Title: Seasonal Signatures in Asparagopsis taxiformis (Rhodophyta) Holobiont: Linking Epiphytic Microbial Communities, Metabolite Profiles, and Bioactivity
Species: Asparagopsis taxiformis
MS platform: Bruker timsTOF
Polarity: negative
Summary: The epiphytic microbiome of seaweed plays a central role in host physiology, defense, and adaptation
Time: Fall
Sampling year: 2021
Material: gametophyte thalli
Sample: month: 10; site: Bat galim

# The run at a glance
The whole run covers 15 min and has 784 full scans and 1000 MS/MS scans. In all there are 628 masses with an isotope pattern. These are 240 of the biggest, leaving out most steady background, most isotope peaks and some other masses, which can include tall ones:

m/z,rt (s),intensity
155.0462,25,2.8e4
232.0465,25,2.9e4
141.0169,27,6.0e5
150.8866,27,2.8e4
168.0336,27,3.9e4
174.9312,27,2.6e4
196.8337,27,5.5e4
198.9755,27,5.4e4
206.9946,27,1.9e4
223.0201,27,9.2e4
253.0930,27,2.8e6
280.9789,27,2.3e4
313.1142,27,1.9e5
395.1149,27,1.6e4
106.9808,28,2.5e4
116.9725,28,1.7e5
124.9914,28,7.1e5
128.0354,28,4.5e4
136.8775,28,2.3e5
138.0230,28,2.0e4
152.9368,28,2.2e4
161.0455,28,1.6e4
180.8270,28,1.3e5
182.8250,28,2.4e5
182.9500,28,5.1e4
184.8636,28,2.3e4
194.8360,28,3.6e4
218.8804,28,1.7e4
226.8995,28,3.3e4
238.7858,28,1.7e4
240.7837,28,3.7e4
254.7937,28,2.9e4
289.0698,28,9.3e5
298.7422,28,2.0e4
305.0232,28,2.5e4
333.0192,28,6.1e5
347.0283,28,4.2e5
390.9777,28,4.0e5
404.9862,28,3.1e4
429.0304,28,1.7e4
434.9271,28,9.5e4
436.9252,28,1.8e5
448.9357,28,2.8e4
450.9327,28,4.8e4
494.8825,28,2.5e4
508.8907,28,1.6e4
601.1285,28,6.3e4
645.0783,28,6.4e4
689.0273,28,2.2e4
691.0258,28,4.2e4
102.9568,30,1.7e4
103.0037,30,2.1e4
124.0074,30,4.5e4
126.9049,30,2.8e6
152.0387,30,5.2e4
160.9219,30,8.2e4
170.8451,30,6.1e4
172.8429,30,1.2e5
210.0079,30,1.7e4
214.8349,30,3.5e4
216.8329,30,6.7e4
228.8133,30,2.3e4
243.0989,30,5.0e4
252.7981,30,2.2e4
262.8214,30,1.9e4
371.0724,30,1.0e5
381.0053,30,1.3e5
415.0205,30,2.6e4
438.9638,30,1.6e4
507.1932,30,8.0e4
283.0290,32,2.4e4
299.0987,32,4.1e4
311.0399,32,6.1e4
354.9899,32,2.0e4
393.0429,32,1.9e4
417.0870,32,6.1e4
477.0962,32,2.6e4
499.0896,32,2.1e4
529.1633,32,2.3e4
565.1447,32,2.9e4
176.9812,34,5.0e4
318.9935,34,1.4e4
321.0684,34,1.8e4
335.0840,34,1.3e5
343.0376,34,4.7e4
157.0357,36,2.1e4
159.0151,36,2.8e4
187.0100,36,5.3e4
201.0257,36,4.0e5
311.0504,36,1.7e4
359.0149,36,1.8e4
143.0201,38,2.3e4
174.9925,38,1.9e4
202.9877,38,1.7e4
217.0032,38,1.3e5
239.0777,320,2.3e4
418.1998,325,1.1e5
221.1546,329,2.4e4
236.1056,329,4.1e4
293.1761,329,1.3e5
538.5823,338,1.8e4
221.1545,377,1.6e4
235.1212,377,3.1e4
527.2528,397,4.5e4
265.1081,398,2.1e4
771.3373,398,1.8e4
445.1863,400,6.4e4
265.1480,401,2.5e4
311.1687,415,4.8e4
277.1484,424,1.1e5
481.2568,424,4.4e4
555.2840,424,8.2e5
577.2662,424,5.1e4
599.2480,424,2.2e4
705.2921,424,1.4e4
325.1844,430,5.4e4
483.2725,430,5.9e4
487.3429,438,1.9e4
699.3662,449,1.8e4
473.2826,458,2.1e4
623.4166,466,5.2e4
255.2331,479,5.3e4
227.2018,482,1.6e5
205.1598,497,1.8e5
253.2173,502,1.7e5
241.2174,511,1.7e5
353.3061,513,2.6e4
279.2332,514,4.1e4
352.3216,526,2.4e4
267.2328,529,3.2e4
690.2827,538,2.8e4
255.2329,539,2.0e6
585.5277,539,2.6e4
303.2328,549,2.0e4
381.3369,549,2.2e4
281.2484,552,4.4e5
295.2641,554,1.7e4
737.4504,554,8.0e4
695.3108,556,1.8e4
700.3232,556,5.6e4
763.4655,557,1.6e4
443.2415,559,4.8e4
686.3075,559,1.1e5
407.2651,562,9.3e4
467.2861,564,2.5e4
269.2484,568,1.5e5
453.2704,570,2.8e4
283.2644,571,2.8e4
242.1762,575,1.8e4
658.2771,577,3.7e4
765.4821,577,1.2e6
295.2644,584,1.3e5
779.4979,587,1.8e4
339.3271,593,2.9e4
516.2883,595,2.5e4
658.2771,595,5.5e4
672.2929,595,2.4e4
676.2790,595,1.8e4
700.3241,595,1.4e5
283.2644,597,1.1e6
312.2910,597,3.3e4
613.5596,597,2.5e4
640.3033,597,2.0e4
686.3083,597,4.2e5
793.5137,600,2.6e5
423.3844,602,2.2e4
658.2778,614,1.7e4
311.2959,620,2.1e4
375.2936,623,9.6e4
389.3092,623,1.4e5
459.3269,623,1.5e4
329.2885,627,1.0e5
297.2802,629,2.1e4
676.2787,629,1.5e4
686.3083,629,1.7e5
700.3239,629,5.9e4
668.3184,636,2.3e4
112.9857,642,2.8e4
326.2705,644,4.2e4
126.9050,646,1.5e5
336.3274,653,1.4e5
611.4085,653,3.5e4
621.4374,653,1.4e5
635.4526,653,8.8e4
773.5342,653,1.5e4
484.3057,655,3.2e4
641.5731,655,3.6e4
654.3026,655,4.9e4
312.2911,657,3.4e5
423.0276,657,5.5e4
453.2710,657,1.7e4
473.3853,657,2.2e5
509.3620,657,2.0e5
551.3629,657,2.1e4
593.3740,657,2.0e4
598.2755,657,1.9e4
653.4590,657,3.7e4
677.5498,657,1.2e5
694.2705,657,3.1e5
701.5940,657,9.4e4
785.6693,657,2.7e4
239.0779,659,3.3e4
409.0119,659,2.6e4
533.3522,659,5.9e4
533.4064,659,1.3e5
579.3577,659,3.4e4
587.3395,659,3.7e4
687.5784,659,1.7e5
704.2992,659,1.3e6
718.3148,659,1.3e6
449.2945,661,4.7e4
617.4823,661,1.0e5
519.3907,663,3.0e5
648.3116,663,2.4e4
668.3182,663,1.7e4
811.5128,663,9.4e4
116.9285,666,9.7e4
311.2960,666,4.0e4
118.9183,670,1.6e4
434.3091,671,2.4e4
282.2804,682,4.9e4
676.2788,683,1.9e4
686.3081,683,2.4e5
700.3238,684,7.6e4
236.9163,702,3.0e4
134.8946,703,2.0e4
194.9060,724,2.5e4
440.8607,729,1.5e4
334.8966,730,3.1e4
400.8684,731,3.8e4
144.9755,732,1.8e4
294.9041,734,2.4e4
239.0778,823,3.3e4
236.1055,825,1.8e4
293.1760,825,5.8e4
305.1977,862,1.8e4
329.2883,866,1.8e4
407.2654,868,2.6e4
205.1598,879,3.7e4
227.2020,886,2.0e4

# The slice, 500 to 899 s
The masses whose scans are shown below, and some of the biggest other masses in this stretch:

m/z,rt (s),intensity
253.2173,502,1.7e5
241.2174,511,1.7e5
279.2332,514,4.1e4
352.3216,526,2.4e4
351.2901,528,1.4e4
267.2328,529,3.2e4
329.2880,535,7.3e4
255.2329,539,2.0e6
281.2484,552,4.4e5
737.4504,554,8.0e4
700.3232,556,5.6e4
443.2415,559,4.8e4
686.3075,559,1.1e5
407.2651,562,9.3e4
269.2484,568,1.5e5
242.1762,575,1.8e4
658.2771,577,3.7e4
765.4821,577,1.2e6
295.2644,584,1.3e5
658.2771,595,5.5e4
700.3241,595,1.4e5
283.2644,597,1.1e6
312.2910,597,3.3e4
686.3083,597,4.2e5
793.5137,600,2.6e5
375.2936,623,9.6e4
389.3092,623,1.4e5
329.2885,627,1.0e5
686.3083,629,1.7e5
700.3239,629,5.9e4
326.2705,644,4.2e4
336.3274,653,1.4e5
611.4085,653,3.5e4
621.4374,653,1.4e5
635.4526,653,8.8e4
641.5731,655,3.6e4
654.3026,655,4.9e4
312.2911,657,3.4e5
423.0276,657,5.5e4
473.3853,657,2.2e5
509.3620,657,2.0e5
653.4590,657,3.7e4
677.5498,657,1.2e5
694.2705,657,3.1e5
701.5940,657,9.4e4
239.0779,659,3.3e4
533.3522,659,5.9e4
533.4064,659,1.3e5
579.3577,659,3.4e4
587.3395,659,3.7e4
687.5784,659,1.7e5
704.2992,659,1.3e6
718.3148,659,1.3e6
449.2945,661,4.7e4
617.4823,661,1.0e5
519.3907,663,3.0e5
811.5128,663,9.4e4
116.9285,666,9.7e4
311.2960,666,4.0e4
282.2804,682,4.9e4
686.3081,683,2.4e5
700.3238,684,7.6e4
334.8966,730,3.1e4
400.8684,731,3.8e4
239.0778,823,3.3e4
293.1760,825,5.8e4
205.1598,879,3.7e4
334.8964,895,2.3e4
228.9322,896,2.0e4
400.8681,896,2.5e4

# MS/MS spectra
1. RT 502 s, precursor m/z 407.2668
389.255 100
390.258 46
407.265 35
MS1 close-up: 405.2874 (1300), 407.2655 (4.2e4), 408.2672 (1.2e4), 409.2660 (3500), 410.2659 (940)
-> Best ion formula, uncertain: C20H39O8-. A better scan would help confirm this.
Peak formulas, by exact mass: 407.265 C20H39O8- (precursor); 389.255 C20H37O7- (loss of H2O)

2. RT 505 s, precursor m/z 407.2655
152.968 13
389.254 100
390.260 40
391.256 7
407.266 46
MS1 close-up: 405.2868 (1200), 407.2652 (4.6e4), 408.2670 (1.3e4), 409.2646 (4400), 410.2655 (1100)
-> Best ion formula, uncertain: C20H39O8-. A better scan would help confirm this.
Peak formulas, by exact mass: 407.266 C20H39O8- (precursor); 389.254 C20H37O7- (loss of H2O)

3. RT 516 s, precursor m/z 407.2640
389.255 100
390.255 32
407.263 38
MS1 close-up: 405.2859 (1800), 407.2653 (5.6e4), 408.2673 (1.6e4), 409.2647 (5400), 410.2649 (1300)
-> Best ion formula, uncertain: C24H39O3S-. A better scan would help confirm this.

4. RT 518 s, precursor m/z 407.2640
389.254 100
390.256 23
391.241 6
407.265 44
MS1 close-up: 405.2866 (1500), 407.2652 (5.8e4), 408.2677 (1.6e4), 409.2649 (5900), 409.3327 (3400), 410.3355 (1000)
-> Best ion formula, uncertain: C20H39O8-. A better scan would help confirm this.
Peak formulas, by exact mass: 407.265 C20H39O8- (precursor); 389.254 C20H37O7- (loss of H2O)

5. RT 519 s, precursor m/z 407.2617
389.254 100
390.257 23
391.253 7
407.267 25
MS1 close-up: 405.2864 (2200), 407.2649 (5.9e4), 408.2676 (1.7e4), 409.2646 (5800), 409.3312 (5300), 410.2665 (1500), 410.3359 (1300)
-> Best ion formula, uncertain: C24H39O3S-. A better scan would help confirm this.
Peak formulas, by exact mass: 407.267 C24H39O3S- (precursor); 389.254 C24H37O2S- (loss of H2O)

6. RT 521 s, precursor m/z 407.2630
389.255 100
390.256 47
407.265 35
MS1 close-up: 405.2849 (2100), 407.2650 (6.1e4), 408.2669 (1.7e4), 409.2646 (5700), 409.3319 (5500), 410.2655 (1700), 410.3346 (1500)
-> Best ion formula, uncertain: C24H39O3S-. A better scan would help confirm this.

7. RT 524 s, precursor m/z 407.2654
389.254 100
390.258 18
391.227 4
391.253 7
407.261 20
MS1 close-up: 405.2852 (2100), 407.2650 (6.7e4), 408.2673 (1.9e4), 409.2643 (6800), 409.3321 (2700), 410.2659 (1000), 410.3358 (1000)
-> Best ion formula, uncertain: C20H39O8-. A better scan would help confirm this.
Peak formulas, by exact mass: 407.261 C20H39O8- (precursor); 389.254 C20H37O7- (loss of H2O)

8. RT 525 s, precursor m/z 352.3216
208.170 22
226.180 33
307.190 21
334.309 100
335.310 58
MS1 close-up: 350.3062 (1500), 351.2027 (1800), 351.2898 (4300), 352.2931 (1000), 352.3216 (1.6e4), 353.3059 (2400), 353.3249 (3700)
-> Ion formula C22H42NO2-; adduct and structure open. A better scan would help confirm this.

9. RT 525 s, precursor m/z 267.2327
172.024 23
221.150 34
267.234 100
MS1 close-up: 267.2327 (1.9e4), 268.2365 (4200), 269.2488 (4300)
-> Ion formula C17H31O2-; adduct and structure open. Possibly formed in the source.

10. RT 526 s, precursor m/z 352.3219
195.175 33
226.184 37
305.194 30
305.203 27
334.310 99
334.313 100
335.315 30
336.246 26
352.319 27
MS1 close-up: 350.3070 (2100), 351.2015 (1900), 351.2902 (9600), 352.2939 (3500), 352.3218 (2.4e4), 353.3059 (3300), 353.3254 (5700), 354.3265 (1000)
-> Ion formula C22H42NO2-; adduct and structure open. A better scan would help confirm this.

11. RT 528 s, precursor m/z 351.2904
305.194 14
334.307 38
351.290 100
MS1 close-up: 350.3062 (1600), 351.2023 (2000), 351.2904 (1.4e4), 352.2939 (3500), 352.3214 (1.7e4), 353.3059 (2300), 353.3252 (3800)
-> Best ion formula, uncertain: C22H39O3-. A better scan would help confirm this.

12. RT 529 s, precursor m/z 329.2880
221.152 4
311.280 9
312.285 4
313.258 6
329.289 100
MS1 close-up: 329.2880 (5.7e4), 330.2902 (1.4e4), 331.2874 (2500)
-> Best ion formula, uncertain: C20H41OS-. A better scan would help confirm this.

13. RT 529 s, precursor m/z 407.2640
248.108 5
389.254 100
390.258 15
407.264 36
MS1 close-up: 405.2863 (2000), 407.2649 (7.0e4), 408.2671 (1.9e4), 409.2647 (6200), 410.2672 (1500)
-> Best ion formula, uncertain: C20H39O8-. A better scan would help confirm this.
Peak formulas, by exact mass: 407.264 C20H39O8- (precursor); 389.254 C20H37O7- (loss of H2O)

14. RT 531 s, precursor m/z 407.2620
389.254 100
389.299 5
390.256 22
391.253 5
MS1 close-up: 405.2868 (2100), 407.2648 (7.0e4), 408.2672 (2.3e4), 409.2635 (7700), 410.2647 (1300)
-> Best ion formula, uncertain: C24H39O3S-. A better scan would help confirm this.

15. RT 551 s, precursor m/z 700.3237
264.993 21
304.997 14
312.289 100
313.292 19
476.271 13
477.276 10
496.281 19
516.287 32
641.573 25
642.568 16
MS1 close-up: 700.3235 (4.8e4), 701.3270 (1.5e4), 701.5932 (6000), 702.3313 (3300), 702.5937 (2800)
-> Level 4: C39H46F2N5O3P | [M-H]-.

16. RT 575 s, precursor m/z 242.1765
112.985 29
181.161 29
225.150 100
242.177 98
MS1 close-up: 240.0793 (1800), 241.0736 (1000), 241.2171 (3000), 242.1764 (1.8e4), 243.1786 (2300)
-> Likely formula C13H25NO3 ([M-H]-, ion C13H24NO3-). Likely class: Fatty Acyls.
Peak formulas, by exact mass: 242.177 C13H24NO3- (precursor); 225.150 C13H21O3- (loss of NH3); 181.161 C12H21O- (loss of CH3NO2)
Ranked candidates for C13H25NO3 [M-H]-: 13-amino-13-oxotridecanoic acid, NC(=O)CCCCCCCCCCCC(=O)O (in silico) (0.18); something else (0.82)

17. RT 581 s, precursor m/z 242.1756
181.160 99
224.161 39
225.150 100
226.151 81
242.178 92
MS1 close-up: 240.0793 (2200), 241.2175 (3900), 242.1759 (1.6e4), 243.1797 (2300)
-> Likely formula C13H25NO3 ([M-H]-, ion C13H24NO3-). Likely class: Fatty Acyls.
Peak formulas, by exact mass: 242.178 C13H24NO3- (precursor); 225.150 C13H21O3- (loss of NH3); 181.160 C12H21O- (loss of CH3NO2)
Ranked candidates for C13H25NO3 [M-H]-: 13-amino-13-oxotridecanoic acid, NC(=O)CCCCCCCCCCCC(=O)O (in silico) (0.17); something else (0.83)

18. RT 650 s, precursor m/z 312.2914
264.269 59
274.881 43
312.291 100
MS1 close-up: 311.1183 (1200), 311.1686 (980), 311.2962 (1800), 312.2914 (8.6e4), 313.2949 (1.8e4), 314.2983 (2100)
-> Ion formula C19H38NO2-; adduct and structure open.
Peak formulas, by exact mass: 312.291 C19H38NO2- (precursor); 264.269 C18H34N- (loss of CH4O2)

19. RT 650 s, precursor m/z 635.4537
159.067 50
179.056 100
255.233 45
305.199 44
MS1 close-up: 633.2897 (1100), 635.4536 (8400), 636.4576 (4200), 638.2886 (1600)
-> Ion formula C37H63O8-; adduct and structure open.
Peak formulas, by exact mass: 255.233 C16H31O2-; 179.056 C6H11O6-; 159.067 C7H11O4-

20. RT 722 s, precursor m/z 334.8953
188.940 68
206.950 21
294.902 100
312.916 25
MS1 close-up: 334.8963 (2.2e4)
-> Reads as inorganic or metal-containing ion.

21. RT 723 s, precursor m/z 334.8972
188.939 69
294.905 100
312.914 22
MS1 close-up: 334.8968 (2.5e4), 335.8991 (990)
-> Reads as inorganic or metal-containing ion.

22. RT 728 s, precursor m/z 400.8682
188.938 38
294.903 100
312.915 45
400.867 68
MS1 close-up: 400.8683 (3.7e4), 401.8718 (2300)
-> Reads as inorganic or metal-containing ion.

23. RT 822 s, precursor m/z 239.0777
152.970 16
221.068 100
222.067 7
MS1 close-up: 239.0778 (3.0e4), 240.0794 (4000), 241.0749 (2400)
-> Likely formula C8H16O8 ([M-H]-, ion C8H15O8-). A better scan would help confirm this.
Peak formulas, by exact mass: 221.068 C8H13O7- (loss of H2O)

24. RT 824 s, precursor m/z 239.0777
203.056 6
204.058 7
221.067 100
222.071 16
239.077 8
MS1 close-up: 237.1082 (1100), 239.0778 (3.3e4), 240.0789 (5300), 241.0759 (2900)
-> Likely formula C8H16O8 ([M-H]-, ion C8H15O8-). A better scan would help confirm this.
Peak formulas, by exact mass: 239.077 C8H15O8- (precursor); 221.067 C8H13O7- (loss of H2O); 203.056 C8H11O6- (loss of 2 H2O)

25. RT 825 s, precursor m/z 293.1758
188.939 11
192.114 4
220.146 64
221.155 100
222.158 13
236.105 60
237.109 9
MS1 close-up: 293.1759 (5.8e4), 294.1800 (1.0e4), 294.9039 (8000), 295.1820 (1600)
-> Tentatively CC(C)(C)C1=CC(O)(CCC(=O)O)C=C(C(C)(C)C)C1=O or a related isomer (C17H26O4, [M-H]-).
Peak formulas, by exact mass: 236.105 C13H16O4-•; 221.155 C14H21O2- (loss of C3H4O2); 220.146 C14H20O2-•
Ranked candidates for C17H26O4 [M-H]-: CC(C)(C)C1=CC(O)(CCC(=O)O)C=C(C(C)(C)C)C1=O (0.34); 2-(3,5-ditert-butyl-4-hydroxyphenoxy)propanoic acid, CC(Oc1cc(C(C)(C)C)c(O)c(C(C)(C)C)c1)C(=O)O (0.10); something else (0.56)

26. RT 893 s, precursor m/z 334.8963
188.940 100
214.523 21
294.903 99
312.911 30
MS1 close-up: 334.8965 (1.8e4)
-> Reads as inorganic or metal-containing ion.

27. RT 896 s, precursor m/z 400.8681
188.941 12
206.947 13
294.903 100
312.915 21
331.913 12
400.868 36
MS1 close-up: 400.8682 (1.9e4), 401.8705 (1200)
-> Reads as inorganic or metal-containing ion.

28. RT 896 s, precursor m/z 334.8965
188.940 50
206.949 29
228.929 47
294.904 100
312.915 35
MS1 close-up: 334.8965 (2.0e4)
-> Reads as inorganic or metal-containing ion.

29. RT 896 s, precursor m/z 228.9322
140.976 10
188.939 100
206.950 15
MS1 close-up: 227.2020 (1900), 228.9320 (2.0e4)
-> Reads as inorganic or metal-containing ion.

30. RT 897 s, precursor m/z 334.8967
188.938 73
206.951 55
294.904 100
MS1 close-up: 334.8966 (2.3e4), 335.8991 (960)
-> Reads as inorganic or metal-containing ion.

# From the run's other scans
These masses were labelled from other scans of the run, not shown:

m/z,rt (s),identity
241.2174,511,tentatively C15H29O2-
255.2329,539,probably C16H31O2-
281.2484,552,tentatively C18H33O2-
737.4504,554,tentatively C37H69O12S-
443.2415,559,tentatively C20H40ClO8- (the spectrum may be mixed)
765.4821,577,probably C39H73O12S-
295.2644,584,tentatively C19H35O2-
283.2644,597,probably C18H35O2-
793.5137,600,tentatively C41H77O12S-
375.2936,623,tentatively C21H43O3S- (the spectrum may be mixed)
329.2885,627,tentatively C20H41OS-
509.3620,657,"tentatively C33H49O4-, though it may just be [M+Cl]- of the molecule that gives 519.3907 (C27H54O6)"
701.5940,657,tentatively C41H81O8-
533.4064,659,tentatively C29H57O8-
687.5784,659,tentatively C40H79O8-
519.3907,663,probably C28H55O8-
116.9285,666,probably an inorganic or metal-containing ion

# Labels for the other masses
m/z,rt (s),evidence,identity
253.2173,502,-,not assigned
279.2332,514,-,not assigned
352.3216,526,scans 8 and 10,probably C22H42NO2-
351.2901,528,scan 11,tentatively C22H39O3-
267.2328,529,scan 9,probably C17H31O2-
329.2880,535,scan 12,tentatively C20H41OS-
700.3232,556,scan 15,probably C39H46F2N5O3P [M-H]-
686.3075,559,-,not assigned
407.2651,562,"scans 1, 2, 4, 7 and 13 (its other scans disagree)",tentatively C20H39O8-
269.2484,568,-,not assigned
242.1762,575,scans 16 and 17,probably C13H25NO3 [M-H]-
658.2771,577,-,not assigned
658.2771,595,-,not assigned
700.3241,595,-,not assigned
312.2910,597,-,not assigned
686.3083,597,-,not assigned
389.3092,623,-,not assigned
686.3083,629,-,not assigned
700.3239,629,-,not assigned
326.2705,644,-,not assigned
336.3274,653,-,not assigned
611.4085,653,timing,probably [M+Cl]- of the molecule that gives 635.4526 (C35H60O6)
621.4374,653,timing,probably [M+HCOO]- of the molecule that gives 635.4526 (C35H60O6)
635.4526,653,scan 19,"C37H63O8-, which with 621.4374 and 611.4085 fits [M+CH3COO]- of C35H60O6"
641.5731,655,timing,probably [M-H]- of the molecule that gives 687.5784 (tentatively C39H78O6)
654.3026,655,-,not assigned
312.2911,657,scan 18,C19H38NO2-
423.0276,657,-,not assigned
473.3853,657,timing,probably [M-H]- of the molecule that gives 519.3907 (C27H54O6)
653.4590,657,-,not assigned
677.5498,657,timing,probably [M+Cl]- of the molecule that gives 687.5784 (tentatively C39H78O6)
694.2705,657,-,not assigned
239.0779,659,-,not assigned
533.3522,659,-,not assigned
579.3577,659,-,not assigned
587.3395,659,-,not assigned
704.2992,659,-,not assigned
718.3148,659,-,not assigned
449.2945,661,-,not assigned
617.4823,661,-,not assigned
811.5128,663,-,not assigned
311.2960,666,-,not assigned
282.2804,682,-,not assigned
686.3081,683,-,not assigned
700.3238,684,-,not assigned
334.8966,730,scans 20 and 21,probably an inorganic or metal-containing ion
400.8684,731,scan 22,probably an inorganic or metal-containing ion
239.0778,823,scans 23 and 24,probably C8H16O8 [M-H]-
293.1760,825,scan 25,"tentatively CC(C)(C)C1=CC(O)(CCC(=O)O)C=C(C(C)(C)C)C1=O or an isomer, C17H26O4 [M-H]-, usually a lab contaminant"
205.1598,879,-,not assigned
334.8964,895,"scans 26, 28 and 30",probably an inorganic or metal-containing ion
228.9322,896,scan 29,probably an inorganic or metal-containing ion
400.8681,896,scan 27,probably an inorganic or metal-containing ion

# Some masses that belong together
- At 653 s, 3 masses probably come from one molecule, C35H60O6: 635.4526 [M+CH3COO]-, 621.4374 [M+HCOO]- and 611.4085 [M+Cl]-.
- At 659 s, 3 masses probably come from one molecule, C39H78O6: 687.5784 [M+HCOO]-, 641.5731 [M-H]- and 677.5498 [M+Cl]-.
- At 663 s, 2 masses probably come from one molecule, C27H54O6: 519.3907 [M+HCOO]- and 473.3853 [M-H]-.